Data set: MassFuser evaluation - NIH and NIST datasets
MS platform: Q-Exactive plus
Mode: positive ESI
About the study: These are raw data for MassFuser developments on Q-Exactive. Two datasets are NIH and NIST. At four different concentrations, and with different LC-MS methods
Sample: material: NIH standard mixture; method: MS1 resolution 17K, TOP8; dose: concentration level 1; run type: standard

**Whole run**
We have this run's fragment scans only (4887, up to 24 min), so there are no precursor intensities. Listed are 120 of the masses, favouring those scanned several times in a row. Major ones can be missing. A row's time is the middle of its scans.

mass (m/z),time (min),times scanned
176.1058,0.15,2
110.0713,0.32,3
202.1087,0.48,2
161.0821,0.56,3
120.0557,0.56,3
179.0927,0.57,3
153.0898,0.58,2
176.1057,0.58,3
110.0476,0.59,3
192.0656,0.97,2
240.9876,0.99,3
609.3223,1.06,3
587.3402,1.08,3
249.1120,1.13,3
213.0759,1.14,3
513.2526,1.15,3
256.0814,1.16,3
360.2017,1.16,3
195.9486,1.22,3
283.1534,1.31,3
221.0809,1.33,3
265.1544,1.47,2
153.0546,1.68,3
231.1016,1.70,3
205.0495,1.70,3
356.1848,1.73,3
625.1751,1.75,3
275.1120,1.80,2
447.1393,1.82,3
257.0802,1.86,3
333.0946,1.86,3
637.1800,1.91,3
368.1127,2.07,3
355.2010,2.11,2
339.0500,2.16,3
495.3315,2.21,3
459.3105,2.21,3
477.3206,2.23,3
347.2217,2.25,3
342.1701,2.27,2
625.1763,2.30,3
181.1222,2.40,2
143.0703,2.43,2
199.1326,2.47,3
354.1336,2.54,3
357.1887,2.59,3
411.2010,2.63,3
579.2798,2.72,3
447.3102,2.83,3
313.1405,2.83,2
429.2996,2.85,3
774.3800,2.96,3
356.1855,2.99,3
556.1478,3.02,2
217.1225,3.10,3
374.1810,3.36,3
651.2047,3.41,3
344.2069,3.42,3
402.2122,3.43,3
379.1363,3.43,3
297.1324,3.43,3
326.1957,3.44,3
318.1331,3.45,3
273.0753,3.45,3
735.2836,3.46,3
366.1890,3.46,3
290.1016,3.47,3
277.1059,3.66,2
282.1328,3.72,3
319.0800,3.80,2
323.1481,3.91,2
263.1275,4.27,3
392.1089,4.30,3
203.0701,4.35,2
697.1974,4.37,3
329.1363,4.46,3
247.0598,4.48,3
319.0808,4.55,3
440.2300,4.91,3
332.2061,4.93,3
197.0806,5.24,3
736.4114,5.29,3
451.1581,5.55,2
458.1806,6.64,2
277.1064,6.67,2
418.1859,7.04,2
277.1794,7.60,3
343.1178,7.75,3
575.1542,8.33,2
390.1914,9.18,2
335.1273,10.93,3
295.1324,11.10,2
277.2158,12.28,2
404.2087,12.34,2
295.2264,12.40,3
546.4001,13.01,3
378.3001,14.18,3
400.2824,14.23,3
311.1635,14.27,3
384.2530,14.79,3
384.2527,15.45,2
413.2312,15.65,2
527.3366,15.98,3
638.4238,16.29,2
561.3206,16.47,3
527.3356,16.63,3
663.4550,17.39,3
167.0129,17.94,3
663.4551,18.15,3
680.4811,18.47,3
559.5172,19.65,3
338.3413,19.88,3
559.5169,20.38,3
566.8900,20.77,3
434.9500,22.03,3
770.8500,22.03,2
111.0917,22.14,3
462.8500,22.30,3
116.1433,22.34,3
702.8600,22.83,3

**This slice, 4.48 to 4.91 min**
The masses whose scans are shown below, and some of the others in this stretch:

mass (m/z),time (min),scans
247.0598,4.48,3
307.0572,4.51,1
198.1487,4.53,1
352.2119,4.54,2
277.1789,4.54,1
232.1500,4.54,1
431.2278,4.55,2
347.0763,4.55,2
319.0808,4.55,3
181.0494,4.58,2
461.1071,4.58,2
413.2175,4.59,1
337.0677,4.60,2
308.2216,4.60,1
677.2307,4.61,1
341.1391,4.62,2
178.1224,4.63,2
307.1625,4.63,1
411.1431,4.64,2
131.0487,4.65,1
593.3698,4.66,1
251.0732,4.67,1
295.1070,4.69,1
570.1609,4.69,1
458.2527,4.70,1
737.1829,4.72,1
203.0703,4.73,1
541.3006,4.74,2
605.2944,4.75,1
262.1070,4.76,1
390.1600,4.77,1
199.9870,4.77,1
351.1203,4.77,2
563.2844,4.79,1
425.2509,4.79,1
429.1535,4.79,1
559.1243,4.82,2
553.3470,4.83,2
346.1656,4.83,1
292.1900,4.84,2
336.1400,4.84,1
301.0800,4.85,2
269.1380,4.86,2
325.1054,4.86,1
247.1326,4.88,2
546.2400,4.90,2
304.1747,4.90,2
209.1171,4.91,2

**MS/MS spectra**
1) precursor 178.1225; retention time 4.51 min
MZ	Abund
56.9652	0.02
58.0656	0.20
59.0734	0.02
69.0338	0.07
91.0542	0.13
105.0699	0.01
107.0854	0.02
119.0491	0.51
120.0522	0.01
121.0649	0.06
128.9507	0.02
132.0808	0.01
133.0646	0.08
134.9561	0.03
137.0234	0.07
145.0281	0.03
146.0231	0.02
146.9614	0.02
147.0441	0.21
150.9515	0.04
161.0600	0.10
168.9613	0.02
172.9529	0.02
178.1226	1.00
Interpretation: Composition C11H16NO+; not identified further.
Structure candidates for C11H16NO [M]+, most likely first: (2-formylphenyl)methyl-trimethylazanium, C[N+](C)(C)Cc1ccccc1C=O, p=16% | trimethyl(phenacyl)azanium, C[N+](C)(C)CC(=O)c1ccccc1, p=9% | (3-formylphenyl)methyl-trimethylazanium, C[N+](C)(C)Cc1cccc(C=O)c1, p=6% | not listed, p=69%
Peak formulas, by exact mass: m/z 178.1226 C11H16NO+ precursor | m/z 133.0646 C9H9O+ loss of C2H7N | m/z 121.0649 C8H9O+ loss of C3H7N | m/z 119.0491 C8H7O+ loss of C3H9N | m/z 91.0542 C7H7+ loss of C4H9NO | m/z 69.0338 C4H5O+ loss of C7H11N | m/z 58.0656 C3H8N+ loss of C8H8O

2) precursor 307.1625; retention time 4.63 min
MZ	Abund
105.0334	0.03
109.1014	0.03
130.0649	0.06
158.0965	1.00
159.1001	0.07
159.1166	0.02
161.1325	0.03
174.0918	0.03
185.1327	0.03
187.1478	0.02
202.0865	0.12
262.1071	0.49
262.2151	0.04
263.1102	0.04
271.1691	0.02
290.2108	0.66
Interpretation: Not annotated.

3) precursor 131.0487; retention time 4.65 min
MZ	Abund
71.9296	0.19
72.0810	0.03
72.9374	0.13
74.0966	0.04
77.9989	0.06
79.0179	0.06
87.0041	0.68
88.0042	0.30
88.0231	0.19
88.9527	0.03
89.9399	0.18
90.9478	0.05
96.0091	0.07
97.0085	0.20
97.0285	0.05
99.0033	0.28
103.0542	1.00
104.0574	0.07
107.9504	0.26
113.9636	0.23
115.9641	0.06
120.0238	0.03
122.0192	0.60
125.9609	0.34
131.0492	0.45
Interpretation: Composition C9H7O+; not identified further. May be an in-source fragment. Some main peaks are unassigned, so the spectrum may be mixed.

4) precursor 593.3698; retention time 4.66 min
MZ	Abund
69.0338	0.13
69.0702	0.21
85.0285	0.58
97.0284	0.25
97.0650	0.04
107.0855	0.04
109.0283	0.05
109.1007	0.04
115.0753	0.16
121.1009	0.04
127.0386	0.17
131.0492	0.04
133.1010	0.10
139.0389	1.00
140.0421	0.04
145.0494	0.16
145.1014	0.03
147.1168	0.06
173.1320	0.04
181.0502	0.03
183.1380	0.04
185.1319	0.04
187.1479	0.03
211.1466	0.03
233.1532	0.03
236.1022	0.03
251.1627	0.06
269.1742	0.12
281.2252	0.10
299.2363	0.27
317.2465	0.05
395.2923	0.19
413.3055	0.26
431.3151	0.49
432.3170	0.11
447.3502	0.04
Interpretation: Best ion formula, uncertain: C33H53O9+.
Structure candidates for C33H52O9 [M+H]+, most likely first: CC1CCC2(OC1)OC1CC3C4CCC5CC(OC6OC(CO)C(O)C(O)C6O)CCC5(C)C4C(=O)CC3(C)C1C2C, p=8% | Agavoside A, CC1CCC2(OC1)OC1CC3C4CCC5CC(OC6OC(CO)C(O)C(O)C6O)CCC5(C)C4CC(=O)C3(C)C1C2C, p=5% | not listed, p=87%
Peak formulas, by exact mass: m/z 431.3151 C27H43O4+ loss of C6H10O5 | m/z 413.3055 C27H41O3+ loss of C6H12O6 | m/z 395.2923 C27H39O2+ loss of C6H14O7 | m/z 317.2465 C21H33O2+ | m/z 299.2363 C21H31O+ | m/z 281.2252 C21H29+ | m/z 269.1742 C15H25O4+ | m/z 185.1319 C14H17+ | m/z 147.1168 C11H15+ | m/z 145.0494 C6H9O4+ | m/z 139.0389 C7H7O3+ | m/z 133.1010 C10H13+ | m/z 131.0492 C9H7O+ | m/z 127.0386 C6H7O3+ | m/z 121.1009 C9H13+ | m/z 115.0753 C6H11O2+ | m/z 109.0283 C6H5O2+ | m/z 107.0855 C8H11+ | m/z 97.0650 C6H9O+ | m/z 97.0284 C5H5O2+ | m/z 85.0285 C4H5O2+ | m/z 69.0702 C5H9+ | m/z 69.0338 C4H5O+

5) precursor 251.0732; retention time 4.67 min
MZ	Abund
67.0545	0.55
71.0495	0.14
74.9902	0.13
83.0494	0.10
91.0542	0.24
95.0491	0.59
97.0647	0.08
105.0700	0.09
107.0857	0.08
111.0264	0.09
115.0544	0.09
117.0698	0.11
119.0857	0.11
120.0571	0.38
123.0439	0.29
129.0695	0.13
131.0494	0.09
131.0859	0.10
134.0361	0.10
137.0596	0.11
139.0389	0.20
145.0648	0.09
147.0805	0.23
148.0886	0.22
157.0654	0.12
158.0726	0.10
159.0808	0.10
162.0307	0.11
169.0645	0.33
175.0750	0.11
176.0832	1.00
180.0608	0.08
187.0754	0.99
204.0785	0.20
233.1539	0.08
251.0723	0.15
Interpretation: Best ion formula, uncertain: C13H15O3S+.
Structure candidates for C13H14O3S [M+H]+, most likely first: C[S+]([O-])C=CC#CC=C1C=CC2(CCCO2)O1, p=23% | CSC1OC1C#CC=C1C=CC2(CCCO2)O1 (in silico), p=5% | not listed, p=72%
Peak formulas, by exact mass: m/z 251.0723 C13H15O3S+ precursor | m/z 204.0785 C12H12O3+• | m/z 187.0754 C12H11O2+ loss of CH4OS | m/z 176.0832 C11H12O2+• | m/z 175.0750 C11H11O2+ loss of C2H4OS | m/z 169.0645 C12H9O+ | m/z 162.0307 C9H6O3+• | m/z 159.0808 C11H11O+ loss of C2H4O2S | m/z 158.0726 C11H10O+• | m/z 157.0654 C11H9O+ loss of C2H6O2S | m/z 148.0886 C10H12O+• | m/z 147.0805 C10H11O+ loss of C3H4O2S | m/z 145.0648 C10H9O+ loss of C3H6O2S | m/z 139.0389 C7H7O3+ loss of C6H8S | m/z 137.0596 C8H9O2+ loss of C5H6OS | m/z 134.0361 C8H6O2+• | m/z 131.0859 C10H11+ loss of C3H4O3S | m/z 131.0494 C9H7O+ loss of C4H8O2S | m/z 129.0695 C10H9+ loss of C3H6O3S | m/z 123.0439 C7H7O2+ loss of C6H8OS | m/z 120.0571 C8H8O+• | m/z 119.0857 C9H11+ loss of C4H4O3S | m/z 117.0698 C9H9+ loss of C4H6O3S | m/z 115.0544 C9H7+ loss of C4H8O3S | m/z 111.0264 C6H7S+ loss of C7H8O3 | m/z 107.0857 C8H11+ loss of C5H4O3S | m/z 105.0700 C8H9+ loss of C5H6O3S | m/z 97.0647 C6H9O+ loss of C7H6O2S | m/z 95.0491 C6H7O+ loss of C7H8O2S | m/z 91.0542 C7H7+ loss of C6H8O3S | m/z 83.0494 C5H7O+ loss of C8H8O2S | m/z 74.9902 C2H3OS+ loss of C11H12O2 | m/z 71.0495 C4H7O+ loss of C9H8O2S | m/z 67.0545 C5H7+ loss of C8H8O3S

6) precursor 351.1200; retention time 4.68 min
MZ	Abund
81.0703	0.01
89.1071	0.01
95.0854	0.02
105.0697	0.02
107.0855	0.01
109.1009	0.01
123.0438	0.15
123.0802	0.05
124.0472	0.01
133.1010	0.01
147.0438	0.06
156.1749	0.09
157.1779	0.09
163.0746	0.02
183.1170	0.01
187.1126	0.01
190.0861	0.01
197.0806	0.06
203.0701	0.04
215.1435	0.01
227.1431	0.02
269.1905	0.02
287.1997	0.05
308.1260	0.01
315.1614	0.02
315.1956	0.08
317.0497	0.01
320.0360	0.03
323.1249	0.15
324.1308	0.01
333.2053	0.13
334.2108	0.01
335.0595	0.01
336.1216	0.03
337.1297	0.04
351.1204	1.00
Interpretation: Losses from the precursor: CO to 323.1249. Fragments with one fitting formula: 133.1010 C10H13+, 109.1009 C8H13+, 107.0855 C8H11+, 105.0697 C8H9+, 95.0854 C7H11+, 89.1071 C4H13N2+, 81.0703 C6H9+.

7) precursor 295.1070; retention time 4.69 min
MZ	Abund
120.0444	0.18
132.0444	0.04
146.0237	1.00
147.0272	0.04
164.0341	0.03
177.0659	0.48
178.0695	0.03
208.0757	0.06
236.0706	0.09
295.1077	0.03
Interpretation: Neutral formula C17H14N2O3 ([M+H]+); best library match cyclopenin, SMILES C1(=O)Nc2ccccc2C(=O)N(C)C12OC2c1ccccc1. Belongs to Organoheterocyclic compounds > Benzodiazepines.
Peak formulas, by exact mass: m/z 295.1077 C17H15N2O3+ precursor | m/z 236.0706 C15H10NO2+ loss of C2H5NO | m/z 208.0757 C14H10NO+ loss of C3H5NO2 | m/z 177.0659 C9H9N2O2+ loss of C8H6O | m/z 132.0444 C8H6NO+ loss of C9H9NO2 | m/z 120.0444 C7H6NO+ loss of C10H9NO2

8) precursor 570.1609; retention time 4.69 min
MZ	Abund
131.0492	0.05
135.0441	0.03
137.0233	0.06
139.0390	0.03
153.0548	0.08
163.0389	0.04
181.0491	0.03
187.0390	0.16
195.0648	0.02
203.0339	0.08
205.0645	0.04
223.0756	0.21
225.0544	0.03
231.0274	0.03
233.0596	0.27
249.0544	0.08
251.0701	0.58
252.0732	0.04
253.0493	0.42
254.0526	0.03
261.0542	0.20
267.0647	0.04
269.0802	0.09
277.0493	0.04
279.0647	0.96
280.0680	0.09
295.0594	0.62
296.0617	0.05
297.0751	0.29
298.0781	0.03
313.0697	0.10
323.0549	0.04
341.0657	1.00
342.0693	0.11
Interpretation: Likely formula C28H24O12 ([M+NH4]+, ion C28H28NO12+). Class: 2-arylbenzofuran flavonoids.
Peak formulas, by exact mass: m/z 341.0657 C18H13O7+ | m/z 323.0549 C18H11O6+ | m/z 313.0697 C17H13O6+ | m/z 297.0751 C17H13O5+ | m/z 295.0594 C17H11O5+ | m/z 279.0647 C17H11O4+ | m/z 277.0493 C17H9O4+ | m/z 269.0802 C16H13O4+ | m/z 267.0647 C16H11O4+ | m/z 261.0542 C17H9O3+ | m/z 253.0493 C15H9O4+ | m/z 251.0701 C16H11O3+ | m/z 249.0544 C16H9O3+ | m/z 233.0596 C16H9O2+ | m/z 223.0756 C15H11O2+ | m/z 203.0339 C11H7O4+ | m/z 187.0390 C11H7O3+ | m/z 163.0389 C9H7O3+ | m/z 153.0548 C8H9O3+ | m/z 137.0233 C7H5O3+ | m/z 131.0492 C9H7O+

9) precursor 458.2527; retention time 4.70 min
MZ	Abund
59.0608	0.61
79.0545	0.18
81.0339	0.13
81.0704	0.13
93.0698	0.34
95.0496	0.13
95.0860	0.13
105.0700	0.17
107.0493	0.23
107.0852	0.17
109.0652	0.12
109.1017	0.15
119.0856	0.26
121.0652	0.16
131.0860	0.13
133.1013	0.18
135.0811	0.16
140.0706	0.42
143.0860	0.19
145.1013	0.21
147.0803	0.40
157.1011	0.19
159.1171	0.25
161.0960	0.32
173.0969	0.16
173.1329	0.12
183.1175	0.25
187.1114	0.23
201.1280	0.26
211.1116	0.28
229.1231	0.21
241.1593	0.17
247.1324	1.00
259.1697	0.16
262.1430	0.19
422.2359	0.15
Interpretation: Composition C26H36NO6+; not identified further.
Structure candidates for C26H35NO6 [M+H]+, most likely first: Lactimidomycin, CC(=CC(C)C(=O)CC(O)CC1CC(=O)NC(=O)C1)C1OC(=O)C=CCCC=CC=CC1C, p=16% | not listed, p=84%
Peak formulas, by exact mass: m/z 262.1430 C15H20NO3+ loss of C11H16O3 | m/z 259.1697 C17H23O2+ loss of C9H13NO4 | m/z 247.1324 C15H19O3+ | m/z 241.1593 C17H21O+ | m/z 229.1231 C15H17O2+ | m/z 211.1116 C15H15O+ | m/z 201.1280 C14H17O+ | m/z 187.1114 C13H15O+ | m/z 183.1175 C14H15+ | m/z 173.1329 C13H17+ | m/z 173.0969 C12H13O+ | m/z 161.0960 C11H13O+ | m/z 159.1171 C12H15+ | m/z 157.1011 C12H13+ | m/z 147.0803 C10H11O+ | m/z 145.1013 C11H13+ | m/z 143.0860 C11H11+ | m/z 140.0706 C7H10NO2+ | m/z 135.0811 C9H11O+ | m/z 133.1013 C10H13+ | m/z 131.0860 C10H11+ | m/z 121.0652 C8H9O+ | m/z 119.0856 C9H11+ | m/z 109.1017 C8H13+ | m/z 109.0652 C7H9O+ | m/z 107.0852 C8H11+ | m/z 107.0493 C7H7O+ | m/z 105.0700 C8H9+ | m/z 95.0860 C7H11+ | m/z 95.0496 C6H7O+ | m/z 93.0698 C7H9+ | m/z 81.0704 C6H9+ | m/z 81.0339 C5H5O+ | m/z 79.0545 C6H7+

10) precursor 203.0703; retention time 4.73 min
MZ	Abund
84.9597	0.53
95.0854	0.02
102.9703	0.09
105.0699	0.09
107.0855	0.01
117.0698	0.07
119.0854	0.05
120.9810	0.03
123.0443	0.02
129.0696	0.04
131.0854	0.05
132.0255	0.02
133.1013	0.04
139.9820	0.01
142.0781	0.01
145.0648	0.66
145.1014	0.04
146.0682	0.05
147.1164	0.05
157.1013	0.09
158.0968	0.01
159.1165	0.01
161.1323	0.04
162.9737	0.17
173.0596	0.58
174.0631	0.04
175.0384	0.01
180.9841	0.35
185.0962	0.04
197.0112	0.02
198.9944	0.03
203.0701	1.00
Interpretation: Composition C12H11O3+; not identified further.
Peak formulas, by exact mass: m/z 203.0701 C12H11O3+ precursor | m/z 173.0596 C11H9O2+ loss of CH2O | m/z 145.0648 C10H9O+ loss of C2H2O2 | m/z 131.0854 C10H11+ loss of C2O3 | m/z 129.0696 C10H9+ loss of C2H2O3 | m/z 119.0854 C9H11+ loss of C3O3 | m/z 117.0698 C9H9+ loss of C3H2O3 | m/z 105.0699 C8H9+ loss of C4H2O3

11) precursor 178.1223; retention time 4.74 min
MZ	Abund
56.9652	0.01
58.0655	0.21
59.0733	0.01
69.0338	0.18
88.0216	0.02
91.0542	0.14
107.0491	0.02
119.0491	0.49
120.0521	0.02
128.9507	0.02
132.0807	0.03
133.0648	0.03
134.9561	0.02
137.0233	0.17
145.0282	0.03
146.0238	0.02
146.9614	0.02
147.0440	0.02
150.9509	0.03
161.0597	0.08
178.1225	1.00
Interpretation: Likely formula C11H15NO ([M+H]+, ion C11H16NO+).
Peak formulas, by exact mass: m/z 178.1225 C11H16NO+ precursor | m/z 133.0648 C9H9O+ loss of C2H7N | m/z 132.0807 C9H10N+ loss of C2H6O | m/z 119.0491 C8H7O+ loss of C3H9N | m/z 107.0491 C7H7O+ loss of C4H9N | m/z 91.0542 C7H7+ loss of C4H9NO | m/z 69.0338 C4H5O+ loss of C7H11N | m/z 58.0655 C3H8N+ loss of C8H8O

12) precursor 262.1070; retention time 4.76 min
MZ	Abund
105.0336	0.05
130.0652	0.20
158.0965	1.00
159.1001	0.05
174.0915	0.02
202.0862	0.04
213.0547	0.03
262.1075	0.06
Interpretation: Composition C14H16NO4+; not identified further.
Peak formulas, by exact mass: m/z 262.1075 C14H16NO4+ precursor | m/z 202.0862 C12H12NO2+ loss of C2H4O2 | m/z 158.0965 C11H12N+ loss of C3H4O4 | m/z 130.0652 C9H8N+ loss of C5H8O4 | m/z 105.0336 C7H5O+ loss of C7H11NO3

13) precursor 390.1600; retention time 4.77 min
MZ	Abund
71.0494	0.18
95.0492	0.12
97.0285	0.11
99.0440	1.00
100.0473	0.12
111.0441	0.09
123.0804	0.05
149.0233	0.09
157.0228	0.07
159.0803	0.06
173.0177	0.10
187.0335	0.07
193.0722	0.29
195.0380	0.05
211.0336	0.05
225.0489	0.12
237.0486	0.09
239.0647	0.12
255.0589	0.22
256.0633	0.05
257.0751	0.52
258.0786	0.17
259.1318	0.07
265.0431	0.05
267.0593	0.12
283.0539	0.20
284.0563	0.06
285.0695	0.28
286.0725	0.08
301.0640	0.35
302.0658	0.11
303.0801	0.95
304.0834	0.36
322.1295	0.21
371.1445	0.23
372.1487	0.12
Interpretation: Losses from the precursor: H2O to 372.1487. Fragments with one fitting formula: 111.0441 C6H7O2+, 97.0285 C5H5O2+, 71.0494 C4H7O+.

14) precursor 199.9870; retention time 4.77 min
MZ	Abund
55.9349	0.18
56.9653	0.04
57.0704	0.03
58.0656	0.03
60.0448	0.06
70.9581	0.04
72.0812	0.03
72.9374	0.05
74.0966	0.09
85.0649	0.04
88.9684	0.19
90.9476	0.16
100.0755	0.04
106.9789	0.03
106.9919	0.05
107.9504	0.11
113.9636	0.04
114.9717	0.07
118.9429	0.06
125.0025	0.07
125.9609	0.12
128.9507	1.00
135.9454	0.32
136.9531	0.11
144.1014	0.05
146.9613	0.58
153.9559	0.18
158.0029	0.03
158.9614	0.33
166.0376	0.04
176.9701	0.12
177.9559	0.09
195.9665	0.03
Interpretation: Reads as inorganic or metal-containing ion.

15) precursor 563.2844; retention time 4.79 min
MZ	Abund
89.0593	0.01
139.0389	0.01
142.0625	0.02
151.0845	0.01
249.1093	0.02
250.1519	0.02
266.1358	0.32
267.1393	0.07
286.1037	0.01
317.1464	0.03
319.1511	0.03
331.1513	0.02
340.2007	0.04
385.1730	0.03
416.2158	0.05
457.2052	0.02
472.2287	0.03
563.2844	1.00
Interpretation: Best ion formula, uncertain: C29H40N4NaO6+.
Structure candidates for C29H40N4O6 [M+Na]+, most likely first: Phoenistatin, CCC1(C)NC(=O)C(CCCCCC(=O)C2CO2)NC(=O)C2CCCN2C(=O)C(Cc2ccccc2)NC1=O, p=22% | not listed, p=78%
Peak formulas, by exact mass: m/z 563.2844 C29H40N4NaO6+ precursor | m/z 457.2052 C21H30N4NaO6+ loss of C8H10 | m/z 385.1730 C19H26N2NaO5+ loss of C10H14N2O | m/z 250.1519 C11H21N3NaO2+ | m/z 142.0625 C8H9NNa+

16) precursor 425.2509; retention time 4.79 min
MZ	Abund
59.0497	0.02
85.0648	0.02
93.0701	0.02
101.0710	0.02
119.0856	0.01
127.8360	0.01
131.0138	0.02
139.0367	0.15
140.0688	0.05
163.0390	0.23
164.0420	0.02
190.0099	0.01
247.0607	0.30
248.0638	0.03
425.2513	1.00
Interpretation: Fragments with one fitting formula: 101.0710 C4H9N2O+, 93.0701 C7H9+, 59.0497 C3H7O+.

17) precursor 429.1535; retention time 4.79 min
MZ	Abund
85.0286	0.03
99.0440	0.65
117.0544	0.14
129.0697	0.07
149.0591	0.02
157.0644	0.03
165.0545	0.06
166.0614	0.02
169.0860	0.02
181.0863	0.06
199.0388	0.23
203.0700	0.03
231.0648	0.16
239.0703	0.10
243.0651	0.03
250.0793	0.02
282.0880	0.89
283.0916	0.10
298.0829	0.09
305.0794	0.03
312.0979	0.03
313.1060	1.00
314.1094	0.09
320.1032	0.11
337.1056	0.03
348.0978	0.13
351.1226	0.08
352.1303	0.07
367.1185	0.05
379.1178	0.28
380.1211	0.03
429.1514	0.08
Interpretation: Composition C23H25O8+; not identified further.
Structure candidates, most likely first: COC(=O)C1C(c2cc(OC)c(OC)c(OC)c2)c2cc3c(cc2C(O)C1CO)OCO3 as [M+H-H2O]+, p=26% | COc1cc(C2c3cc4c(cc3C(OC)C3COC(=O)C23)OCO4)cc(OC)c1OC as [M+H]+, p=13% | COc1cc(C2c3cc4c(cc3C(OC)C3C(=O)OCC23)OCO4)cc(OC)c1OC as [M+H]+, p=8% | not listed, p=53%
Peak formulas, by exact mass: m/z 429.1514 C23H25O8+ precursor | m/z 379.1178 C22H19O6+ | m/z 367.1185 C21H19O6+ loss of C2H6O2 | m/z 351.1226 C21H19O5+ loss of C2H6O3 | m/z 348.0978 C21H16O5+• | m/z 320.1032 C20H16O4+• | m/z 313.1060 C18H17O5+ loss of C5H8O3 | m/z 282.0880 C17H14O4+• | m/z 239.0703 C15H11O3+ loss of C8H14O5 | m/z 231.0648 C13H11O4+ loss of C10H14O4 | m/z 199.0388 C12H7O3+ | m/z 181.0863 C10H13O3+ | m/z 165.0545 C9H9O3+ | m/z 129.0697 C10H9+ | m/z 117.0544 C5H9O3+ | m/z 99.0440 C5H7O2+

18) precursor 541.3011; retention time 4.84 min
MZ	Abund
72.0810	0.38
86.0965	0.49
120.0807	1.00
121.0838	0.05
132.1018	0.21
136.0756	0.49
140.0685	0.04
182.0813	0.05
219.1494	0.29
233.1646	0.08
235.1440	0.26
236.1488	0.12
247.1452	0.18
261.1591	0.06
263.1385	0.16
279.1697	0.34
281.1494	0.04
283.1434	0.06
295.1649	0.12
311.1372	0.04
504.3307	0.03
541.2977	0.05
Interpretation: Likely formula C29H40N4O6 ([M+H]+, ion C29H41N4O6+). A better scan would help confirm this.
Structure candidates for C29H40N4O6 [M+H]+, most likely first: CC(C)CC(NC(=O)C(Cc1ccccc1)NC(=O)C(Cc1ccc(O)cc1)NC(=O)C(N)C(C)C)C(=O)O (in silico), p=11% | not listed, p=89%
Peak formulas, by exact mass: m/z 541.2977 C29H41N4O6+ precursor | m/z 295.1649 C15H23N2O4+ | m/z 283.1434 C17H19N2O2+ | m/z 281.1494 C14H21N2O4+ | m/z 279.1697 C15H23N2O3+ | m/z 263.1385 C14H19N2O3+ | m/z 261.1591 C15H21N2O2+ | m/z 247.1452 C14H19N2O2+ | m/z 235.1440 C13H19N2O2+ | m/z 233.1646 C14H21N2O+ | m/z 219.1494 C13H19N2O+ | m/z 182.0813 C9H12NO3+ | m/z 136.0756 C8H10NO+ | m/z 132.1018 C6H14NO2+ | m/z 120.0807 C8H10N+ | m/z 86.0965 C5H12N+ | m/z 72.0810 C4H10N+

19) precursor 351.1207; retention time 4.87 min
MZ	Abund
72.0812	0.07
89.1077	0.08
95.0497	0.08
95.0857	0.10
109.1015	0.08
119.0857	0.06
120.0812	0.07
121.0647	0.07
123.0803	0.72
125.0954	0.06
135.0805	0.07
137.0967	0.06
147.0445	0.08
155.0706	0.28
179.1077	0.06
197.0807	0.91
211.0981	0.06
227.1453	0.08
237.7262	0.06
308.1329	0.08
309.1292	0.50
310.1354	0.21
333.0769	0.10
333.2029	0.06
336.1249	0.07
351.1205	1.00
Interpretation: Composition C19H20NaO5+; not identified further. Another ion of the same compound would help confirm this.
Peak formulas, by exact mass: m/z 351.1205 C19H20NaO5+ precursor | m/z 197.0807 C10H13O4+ loss of C9H7NaO | m/z 155.0706 C8H11O3+ loss of C11H9NaO2 | m/z 147.0445 C9H7O2+ | m/z 137.0967 C9H13O+ | m/z 135.0805 C9H11O+ | m/z 125.0954 C8H13O+ | m/z 123.0803 C8H11O+ | m/z 121.0647 C8H9O+ | m/z 119.0857 C9H11+ | m/z 109.1015 C8H13+ | m/z 95.0857 C7H11+ | m/z 95.0497 C6H7O+

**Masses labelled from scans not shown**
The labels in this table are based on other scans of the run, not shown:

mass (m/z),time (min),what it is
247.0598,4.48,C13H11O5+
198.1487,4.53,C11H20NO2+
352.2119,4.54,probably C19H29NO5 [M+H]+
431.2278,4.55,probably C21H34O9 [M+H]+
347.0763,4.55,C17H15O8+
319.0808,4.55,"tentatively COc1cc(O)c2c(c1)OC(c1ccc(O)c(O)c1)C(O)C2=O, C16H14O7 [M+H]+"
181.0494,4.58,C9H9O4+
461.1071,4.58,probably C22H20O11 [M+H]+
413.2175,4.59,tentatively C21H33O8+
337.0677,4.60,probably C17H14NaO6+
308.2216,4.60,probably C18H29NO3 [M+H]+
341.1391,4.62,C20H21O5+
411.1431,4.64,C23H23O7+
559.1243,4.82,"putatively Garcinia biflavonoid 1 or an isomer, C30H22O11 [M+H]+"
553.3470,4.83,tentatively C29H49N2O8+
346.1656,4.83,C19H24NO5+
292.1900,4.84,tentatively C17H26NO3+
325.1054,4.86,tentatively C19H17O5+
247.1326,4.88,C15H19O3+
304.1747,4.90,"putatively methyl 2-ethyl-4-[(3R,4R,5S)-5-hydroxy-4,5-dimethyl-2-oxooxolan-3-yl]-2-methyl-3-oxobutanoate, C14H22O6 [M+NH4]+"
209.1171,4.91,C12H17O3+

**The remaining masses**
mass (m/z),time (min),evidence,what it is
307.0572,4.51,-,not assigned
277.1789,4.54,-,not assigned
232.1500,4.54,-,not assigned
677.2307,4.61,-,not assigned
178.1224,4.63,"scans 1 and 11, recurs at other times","probably C11H15NO [M+H]+ (perhaps background, or a peak's tail)"
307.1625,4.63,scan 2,not assigned
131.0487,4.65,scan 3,probably C9H7O+ (the spectrum may be mixed)
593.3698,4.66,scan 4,tentatively C33H53O9+
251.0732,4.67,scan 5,tentatively C13H15O3S+
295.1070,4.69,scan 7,"putatively cyclopenin, C17H14N2O3 [M+H]+"
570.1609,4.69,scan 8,probably C28H24O12 [M+NH4]+
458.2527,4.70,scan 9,C26H36NO6+
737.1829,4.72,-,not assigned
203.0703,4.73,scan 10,C12H11O3+
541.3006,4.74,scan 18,probably C29H40N4O6 [M+H]+
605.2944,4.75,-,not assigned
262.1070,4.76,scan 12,C14H16NO4+
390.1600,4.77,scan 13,not assigned
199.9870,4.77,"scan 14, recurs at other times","probably an inorganic or metal-containing ion (perhaps background, or a peak's tail)"
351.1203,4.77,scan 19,probably C19H20NaO5+
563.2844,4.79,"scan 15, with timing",probably [M+Na]+ of the molecule that gives 541.3006 (C29H40N4O6)
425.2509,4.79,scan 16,not assigned
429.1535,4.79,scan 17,C23H25O8+
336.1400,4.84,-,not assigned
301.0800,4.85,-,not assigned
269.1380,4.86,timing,probably [M+H-H2O]+ of the molecule that gives 304.1747 (C14H22O6)
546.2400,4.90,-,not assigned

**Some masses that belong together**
- At 4.74 min, 2 masses probably come from one molecule, C29H40N4O6: 541.3006 [M+H]+ and 563.2844 [M+Na]+.
- At 4.90 min, 2 masses probably come from one molecule, putatively methyl 2-ethyl-4-[(3R,4R,5S)-5-hydroxy-4,5-dimethyl-2-oxooxolan-3-yl]-2-methyl-3-oxobutanoate (C14H22O6): 304.1747 [M+NH4]+ and 269.1380 [M+H-H2O]+.